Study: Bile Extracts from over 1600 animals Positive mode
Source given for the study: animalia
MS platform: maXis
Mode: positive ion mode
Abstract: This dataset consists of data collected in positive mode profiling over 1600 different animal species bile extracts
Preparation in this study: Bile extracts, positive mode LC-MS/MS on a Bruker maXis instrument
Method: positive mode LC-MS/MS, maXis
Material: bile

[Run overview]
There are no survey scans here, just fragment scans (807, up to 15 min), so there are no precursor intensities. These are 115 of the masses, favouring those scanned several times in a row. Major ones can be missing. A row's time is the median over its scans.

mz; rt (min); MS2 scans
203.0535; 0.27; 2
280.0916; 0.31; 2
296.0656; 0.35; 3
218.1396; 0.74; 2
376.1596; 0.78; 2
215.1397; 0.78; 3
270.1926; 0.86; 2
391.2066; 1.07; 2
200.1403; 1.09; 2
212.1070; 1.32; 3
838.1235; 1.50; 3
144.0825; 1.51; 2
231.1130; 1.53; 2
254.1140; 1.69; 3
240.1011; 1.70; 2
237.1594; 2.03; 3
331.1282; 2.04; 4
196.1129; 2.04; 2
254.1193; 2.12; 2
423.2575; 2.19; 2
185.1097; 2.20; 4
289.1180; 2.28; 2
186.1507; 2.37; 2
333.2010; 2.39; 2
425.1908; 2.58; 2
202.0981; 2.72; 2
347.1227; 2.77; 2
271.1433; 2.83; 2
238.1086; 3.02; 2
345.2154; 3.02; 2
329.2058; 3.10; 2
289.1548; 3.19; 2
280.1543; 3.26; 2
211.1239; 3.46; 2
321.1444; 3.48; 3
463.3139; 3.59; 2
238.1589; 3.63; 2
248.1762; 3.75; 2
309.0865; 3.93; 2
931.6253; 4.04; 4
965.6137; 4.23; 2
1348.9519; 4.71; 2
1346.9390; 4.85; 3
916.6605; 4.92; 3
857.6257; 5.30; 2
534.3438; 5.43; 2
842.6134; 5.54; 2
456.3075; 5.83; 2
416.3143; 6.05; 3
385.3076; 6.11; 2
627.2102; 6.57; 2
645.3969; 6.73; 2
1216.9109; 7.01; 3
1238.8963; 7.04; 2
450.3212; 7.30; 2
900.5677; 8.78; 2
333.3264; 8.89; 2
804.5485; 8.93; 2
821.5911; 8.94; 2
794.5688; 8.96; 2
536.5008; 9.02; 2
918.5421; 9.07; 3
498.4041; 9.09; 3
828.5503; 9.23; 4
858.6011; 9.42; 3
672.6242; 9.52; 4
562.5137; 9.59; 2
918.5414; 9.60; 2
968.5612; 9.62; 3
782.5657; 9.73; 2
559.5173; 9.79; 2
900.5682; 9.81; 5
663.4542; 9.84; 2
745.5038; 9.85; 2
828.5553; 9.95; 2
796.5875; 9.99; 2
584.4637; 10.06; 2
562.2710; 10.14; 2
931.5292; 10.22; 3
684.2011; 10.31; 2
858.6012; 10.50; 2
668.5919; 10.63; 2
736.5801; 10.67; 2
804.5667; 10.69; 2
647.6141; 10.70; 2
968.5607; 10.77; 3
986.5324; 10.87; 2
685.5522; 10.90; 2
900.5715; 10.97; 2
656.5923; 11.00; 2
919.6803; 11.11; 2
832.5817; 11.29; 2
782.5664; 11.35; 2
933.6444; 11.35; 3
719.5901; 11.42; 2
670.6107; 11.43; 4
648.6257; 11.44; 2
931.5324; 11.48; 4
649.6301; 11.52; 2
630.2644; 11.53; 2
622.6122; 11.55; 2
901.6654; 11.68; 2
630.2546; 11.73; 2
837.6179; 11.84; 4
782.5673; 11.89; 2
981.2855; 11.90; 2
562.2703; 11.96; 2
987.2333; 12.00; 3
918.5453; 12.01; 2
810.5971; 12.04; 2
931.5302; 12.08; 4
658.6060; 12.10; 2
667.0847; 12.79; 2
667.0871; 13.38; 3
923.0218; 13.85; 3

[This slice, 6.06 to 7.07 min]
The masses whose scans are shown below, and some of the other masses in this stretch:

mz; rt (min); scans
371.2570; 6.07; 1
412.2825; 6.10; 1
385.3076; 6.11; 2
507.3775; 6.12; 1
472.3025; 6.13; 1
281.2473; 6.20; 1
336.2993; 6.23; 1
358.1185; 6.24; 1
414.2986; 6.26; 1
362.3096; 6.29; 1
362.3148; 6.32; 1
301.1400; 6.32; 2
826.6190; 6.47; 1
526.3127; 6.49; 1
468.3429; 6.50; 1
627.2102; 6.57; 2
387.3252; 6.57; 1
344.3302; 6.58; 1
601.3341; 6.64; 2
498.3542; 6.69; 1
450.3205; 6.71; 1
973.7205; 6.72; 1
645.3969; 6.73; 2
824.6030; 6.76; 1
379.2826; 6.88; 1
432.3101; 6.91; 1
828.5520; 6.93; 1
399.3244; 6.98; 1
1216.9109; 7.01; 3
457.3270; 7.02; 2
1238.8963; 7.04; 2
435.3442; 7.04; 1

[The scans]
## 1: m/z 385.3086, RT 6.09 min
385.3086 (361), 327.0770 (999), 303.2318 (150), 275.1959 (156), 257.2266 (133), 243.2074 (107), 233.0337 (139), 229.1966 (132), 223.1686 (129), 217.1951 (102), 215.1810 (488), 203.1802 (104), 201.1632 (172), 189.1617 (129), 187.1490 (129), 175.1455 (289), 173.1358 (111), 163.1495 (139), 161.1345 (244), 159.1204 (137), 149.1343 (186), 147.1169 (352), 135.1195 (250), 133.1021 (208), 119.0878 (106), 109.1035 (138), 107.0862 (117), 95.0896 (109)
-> Ion formula probably C26H41O2+. Likely class: Steroids and steroid derivatives.

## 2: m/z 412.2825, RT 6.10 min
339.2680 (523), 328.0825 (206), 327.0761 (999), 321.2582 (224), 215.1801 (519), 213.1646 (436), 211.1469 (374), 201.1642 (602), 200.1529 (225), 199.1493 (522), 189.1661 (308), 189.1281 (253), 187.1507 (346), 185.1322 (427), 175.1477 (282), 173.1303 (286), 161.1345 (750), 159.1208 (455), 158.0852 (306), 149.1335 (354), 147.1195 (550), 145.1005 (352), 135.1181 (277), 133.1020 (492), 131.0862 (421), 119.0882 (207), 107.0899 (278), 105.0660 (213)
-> The ion is C26H38NO3+. Likely class: Steroids and steroid derivatives.

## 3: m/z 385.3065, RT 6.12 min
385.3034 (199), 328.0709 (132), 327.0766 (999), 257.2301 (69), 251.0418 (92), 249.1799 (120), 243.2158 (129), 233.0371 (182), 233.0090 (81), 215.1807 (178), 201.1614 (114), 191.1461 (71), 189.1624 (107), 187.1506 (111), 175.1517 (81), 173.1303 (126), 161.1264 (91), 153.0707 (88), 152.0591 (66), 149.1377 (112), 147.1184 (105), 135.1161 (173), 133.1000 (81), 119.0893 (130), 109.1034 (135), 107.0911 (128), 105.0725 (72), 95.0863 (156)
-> Ion formula probably C26H41O2+. This scan alone may not settle the call. Much of the strong signal is not assigned to this ion.

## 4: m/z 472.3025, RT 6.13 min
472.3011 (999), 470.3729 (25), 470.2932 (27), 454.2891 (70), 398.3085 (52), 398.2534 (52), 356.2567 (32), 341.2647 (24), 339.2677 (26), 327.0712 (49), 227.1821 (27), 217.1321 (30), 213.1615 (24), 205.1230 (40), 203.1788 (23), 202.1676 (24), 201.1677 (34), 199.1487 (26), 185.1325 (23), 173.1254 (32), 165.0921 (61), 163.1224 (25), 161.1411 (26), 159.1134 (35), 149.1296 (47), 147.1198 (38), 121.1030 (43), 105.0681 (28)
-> The ion is C26H43NNaO5+. Likely class: Steroids and steroid derivatives. This ion alone may not settle the call.

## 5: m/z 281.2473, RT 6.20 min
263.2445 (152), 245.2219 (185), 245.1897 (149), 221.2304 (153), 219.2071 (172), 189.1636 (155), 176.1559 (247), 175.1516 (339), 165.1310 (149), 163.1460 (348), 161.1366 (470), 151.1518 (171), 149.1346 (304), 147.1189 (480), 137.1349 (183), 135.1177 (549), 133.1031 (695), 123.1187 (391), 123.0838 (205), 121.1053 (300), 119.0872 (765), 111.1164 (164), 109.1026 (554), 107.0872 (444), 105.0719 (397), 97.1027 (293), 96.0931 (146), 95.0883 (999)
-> The ion is C18H33O2+.

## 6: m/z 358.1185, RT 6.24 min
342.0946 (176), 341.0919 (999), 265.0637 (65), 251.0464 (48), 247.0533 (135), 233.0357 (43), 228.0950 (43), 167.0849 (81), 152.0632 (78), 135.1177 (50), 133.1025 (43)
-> Ion formula probably C19H21NO4P+. This ion alone may not settle the call.

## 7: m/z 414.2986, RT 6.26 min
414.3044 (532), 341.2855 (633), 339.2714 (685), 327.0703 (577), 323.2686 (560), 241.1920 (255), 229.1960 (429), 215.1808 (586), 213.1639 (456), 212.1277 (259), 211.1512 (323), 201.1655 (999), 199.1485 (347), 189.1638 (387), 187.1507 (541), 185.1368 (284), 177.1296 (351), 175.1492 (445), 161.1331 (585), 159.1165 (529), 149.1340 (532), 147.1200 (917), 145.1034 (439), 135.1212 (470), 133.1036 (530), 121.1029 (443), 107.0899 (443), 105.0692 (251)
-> [M+H-2H2O]+ of C26H43NO5: Glycoursodeoxycholic acid, CC(CCC(=O)NCC(=O)O)C1CCC2C3C(O)CC4CC(O)CCC4(C)C3CCC12C, or an isomer much like it. Likely class: Steroids and steroid derivatives.
Possible structures for C26H43NO5 [M+H-2H2O]+ (probability): Glycoursodeoxycholic acid, CC(CCC(=O)NCC(=O)O)C1CCC2C3C(O)CC4CC(O)CCC4(C)C3CCC12C 0.32 | Glycohyodeoxycholic acid, CC(CCC(=O)NCC(=O)O)C1CCC2C3CC(O)C4CC(O)CCC4(C)C3CCC12C 0.04 | none of these 0.64

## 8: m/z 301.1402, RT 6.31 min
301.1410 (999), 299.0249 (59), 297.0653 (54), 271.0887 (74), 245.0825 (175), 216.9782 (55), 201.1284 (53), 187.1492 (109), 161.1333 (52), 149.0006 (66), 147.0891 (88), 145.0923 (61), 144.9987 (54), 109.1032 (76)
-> Ion formula probably C16H22NaO4+. This scan alone may not settle the call.

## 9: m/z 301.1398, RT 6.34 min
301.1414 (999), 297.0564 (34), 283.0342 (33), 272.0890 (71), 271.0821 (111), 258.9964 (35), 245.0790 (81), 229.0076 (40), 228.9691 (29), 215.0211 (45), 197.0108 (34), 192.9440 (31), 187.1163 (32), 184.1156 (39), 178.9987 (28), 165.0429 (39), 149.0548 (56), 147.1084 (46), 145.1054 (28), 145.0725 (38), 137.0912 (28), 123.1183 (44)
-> Mass differences fit C4H8 to 245.0790. Ion formula probably C16H22NaO4+. This scan alone may not settle the call.

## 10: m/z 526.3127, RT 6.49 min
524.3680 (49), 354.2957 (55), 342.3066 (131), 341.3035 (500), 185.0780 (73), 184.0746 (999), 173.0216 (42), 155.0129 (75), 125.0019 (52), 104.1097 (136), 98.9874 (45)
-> A weak lead: LPS 18:0, C24H48NO9P, [M+H]+.

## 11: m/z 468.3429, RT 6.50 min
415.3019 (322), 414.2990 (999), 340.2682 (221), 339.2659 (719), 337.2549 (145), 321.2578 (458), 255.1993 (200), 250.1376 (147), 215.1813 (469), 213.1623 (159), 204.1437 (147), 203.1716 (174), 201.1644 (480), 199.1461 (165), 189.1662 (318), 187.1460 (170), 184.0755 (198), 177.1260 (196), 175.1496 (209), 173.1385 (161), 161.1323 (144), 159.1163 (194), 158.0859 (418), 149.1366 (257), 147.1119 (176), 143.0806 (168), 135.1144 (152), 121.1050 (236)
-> A weak lead: LPE O-18:0, C23H50NO6P, [M+H]+. This scan alone may not settle the call.

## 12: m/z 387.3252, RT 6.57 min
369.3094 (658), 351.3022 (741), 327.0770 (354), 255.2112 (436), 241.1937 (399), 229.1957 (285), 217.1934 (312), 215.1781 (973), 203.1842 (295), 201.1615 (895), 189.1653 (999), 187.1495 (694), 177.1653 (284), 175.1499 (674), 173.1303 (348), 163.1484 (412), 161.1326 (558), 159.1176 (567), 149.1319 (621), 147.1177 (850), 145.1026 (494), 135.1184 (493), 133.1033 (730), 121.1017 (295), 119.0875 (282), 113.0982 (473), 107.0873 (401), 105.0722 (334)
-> Ion C26H43O2+, likely [M+H-2H2O]+ of C26H46O4; structure open. Likely class: Steroids and steroid derivatives.
Possible structures (probability): CC(O)C(O)CCC(C)C1CCC2C3C(O)CC4CC(O)CCC4(C)C3CCC12C as [M+H-2H2O]+ (in silico) 0.06 | CC(=O)C(C)CC(C)C1CCC2C3C(O)CC4CC(O)CCC4(C)C3CCC12C as [M+H-H2O]+ 0.04 | CC(CCC(O)CCO)C1CCC2C3C(O)CC4CC(O)CCC4(C)C3CCC12C as [M+H-2H2O]+ (in silico) 0.04 | none of these 0.86

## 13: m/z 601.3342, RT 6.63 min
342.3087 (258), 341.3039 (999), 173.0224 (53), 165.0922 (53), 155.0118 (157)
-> Fragment formulas: 341.3039 C21H41O3+, 173.0224 C3H10O6P+, 165.0922 C10H13O2+, 155.0118 C3H8O5P+. Probably LPI 18:0, C27H53O12P, as [M+H]+.

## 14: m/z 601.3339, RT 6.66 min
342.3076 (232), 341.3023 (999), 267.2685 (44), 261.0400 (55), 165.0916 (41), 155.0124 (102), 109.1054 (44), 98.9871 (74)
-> Ion formula probably C27H54O12P+. This scan alone may not settle the call.

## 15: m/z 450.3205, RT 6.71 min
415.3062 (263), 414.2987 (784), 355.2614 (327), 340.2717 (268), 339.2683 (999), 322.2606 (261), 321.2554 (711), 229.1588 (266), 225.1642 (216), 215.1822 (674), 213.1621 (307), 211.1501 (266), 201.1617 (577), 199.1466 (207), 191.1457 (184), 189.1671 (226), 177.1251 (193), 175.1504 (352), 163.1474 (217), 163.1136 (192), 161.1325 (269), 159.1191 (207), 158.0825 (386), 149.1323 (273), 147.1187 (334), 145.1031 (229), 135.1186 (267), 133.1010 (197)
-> Assigned ions: 414.2987 C26H40NO3+, 339.2683 C24H35O+. [M+H]+ of C26H43NO5, probably Glycoursodeoxycholic acid, CC(CCC(=O)NCC(=O)O)C1CCC2C3C(O)CC4CC(O)CCC4(C)C3CCC12C. Likely class: Steroids and steroid derivatives.
Possible structures for C26H43NO5 [M+H]+ (probability): Glycoursodeoxycholic acid, CC(CCC(=O)NCC(=O)O)C1CCC2C3C(O)CC4CC(O)CCC4(C)C3CCC12C 0.82 | glycodeoxycholic acid, CC(CCC(=O)NCC(=O)O)C1CCC2C3CCC4CC(O)CCC4(C)C3CC(O)C12C 0.03 | none of these 0.15

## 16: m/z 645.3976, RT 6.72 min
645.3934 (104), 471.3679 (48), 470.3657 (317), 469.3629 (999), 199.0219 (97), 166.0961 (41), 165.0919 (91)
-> Assigned ions: 199.0219 C6H8NaO6+, 165.0919 C10H13O2+. Ion C35H58NaO9+, likely [M+Na]+ of C35H58O9; structure open.

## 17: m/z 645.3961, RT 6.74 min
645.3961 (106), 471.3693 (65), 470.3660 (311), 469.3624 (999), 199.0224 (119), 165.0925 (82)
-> Ion C35H58NaO9+, likely [M+Na]+ of C35H58O9; structure open.

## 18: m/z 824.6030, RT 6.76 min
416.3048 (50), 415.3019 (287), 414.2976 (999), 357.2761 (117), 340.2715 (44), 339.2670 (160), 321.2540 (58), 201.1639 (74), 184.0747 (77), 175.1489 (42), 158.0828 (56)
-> Assigned product ions: 339.2670 C24H35O+, 201.1639 C15H21+. Level 3: related to the [M+H]+ ion of a known compound, CC(CCC(=O)OC(=O)CCC(C)C1CCC2C3C(O)CC4CC(O)CCC4(C)C3CCC12C)C1CCC2C3C(O)CC4CC(O)CCC4(C)C3CCC12C, with +C2H3NO (+57.0215 Da). 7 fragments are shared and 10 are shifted. Formula C50H81NO8, [M+H]+. The scaffold is a hypothesis.

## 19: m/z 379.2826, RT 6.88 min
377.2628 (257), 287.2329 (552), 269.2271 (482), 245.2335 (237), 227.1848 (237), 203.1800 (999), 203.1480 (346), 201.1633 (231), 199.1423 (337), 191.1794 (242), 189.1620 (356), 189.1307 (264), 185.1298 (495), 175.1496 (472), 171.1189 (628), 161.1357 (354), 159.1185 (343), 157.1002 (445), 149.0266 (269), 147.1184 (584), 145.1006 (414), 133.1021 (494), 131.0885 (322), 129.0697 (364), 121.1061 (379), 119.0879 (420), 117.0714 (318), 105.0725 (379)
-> Ion formula probably C23H39O4+. This scan alone may not settle the call.

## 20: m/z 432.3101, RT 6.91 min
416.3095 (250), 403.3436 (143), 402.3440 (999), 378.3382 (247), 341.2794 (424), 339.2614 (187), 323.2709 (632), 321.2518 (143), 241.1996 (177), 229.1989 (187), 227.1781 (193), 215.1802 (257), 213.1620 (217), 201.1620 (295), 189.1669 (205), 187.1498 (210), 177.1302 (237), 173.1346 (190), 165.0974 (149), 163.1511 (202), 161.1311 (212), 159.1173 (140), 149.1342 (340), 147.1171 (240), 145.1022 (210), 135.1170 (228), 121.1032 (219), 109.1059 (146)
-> The ion is C26H42NO4+.

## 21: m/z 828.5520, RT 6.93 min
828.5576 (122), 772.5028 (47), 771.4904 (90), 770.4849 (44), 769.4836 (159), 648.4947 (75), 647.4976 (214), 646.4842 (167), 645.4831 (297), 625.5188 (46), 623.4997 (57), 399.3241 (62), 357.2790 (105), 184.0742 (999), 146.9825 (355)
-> Mass differences fit C3H9N to 769.4836. Ion C48H79NO8P+, likely [M+H]+ of C48H78NO8P; structure open. Likely class: Glycerophospholipids.

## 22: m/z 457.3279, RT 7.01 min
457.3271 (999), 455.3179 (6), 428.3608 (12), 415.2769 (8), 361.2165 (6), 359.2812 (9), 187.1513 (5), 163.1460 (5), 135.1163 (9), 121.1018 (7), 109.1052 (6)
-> Ion formula probably C27H46NaO4+. This ion alone may not settle the call.

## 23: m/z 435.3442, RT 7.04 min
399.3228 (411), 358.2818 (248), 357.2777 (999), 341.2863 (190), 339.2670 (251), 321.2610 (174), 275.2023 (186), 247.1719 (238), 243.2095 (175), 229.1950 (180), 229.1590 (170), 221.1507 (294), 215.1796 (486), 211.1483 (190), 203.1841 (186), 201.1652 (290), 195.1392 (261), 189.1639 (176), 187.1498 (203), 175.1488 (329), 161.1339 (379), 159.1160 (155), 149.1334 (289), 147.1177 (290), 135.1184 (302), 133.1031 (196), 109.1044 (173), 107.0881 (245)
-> Fragment formulas: 357.2777 C24H37O2+, 215.1796 C16H23+, 161.1339 C12H17+. Ion formula probably C27H47O4+. Likely class: Steroids and steroid derivatives.

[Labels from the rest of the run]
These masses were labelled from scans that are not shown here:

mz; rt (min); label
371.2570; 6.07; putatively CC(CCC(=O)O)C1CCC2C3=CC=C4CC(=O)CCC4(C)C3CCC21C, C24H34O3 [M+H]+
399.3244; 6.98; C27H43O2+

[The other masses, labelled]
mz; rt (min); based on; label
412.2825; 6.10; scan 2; C26H38NO3+
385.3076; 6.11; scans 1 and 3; tentatively C26H41O2+
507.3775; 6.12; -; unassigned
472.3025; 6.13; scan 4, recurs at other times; probably C26H43NNaO5+ (perhaps background, or a peak's tail)
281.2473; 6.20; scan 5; C18H33O2+
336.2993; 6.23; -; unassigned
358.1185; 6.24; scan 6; tentatively C19H21NO4P+
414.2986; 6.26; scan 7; Glycoursodeoxycholic acid or an isomer, C26H43NO5 [M+H-2H2O]+
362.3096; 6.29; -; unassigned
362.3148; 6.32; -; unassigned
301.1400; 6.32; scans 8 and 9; tentatively C16H22NaO4+
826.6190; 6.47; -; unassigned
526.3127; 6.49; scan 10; tentatively LPS 18:0, C24H48NO9P [M+H]+
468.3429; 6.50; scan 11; tentatively LPE O-18:0, C23H50NO6P [M+H]+
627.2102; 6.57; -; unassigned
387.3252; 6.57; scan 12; probably C26H46O4 [M+H-2H2O]+
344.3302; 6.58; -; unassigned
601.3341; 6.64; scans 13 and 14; likely LPI 18:0, C27H53O12P [M+H]+
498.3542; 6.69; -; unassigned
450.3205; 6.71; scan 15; likely Glycoursodeoxycholic acid, C26H43NO5 [M+H]+
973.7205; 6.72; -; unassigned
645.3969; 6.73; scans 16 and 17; probably C35H58O9 [M+Na]+
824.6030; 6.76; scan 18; probably C50H81NO8 [M+H]+
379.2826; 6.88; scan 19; tentatively C23H39O4+
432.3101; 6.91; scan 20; probably C26H42NO4+
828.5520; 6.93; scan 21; probably C48H78NO8P [M+H]+
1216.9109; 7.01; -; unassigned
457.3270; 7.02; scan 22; tentatively C27H46NaO4+
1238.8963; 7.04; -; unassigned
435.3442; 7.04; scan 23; tentatively C27H47O4+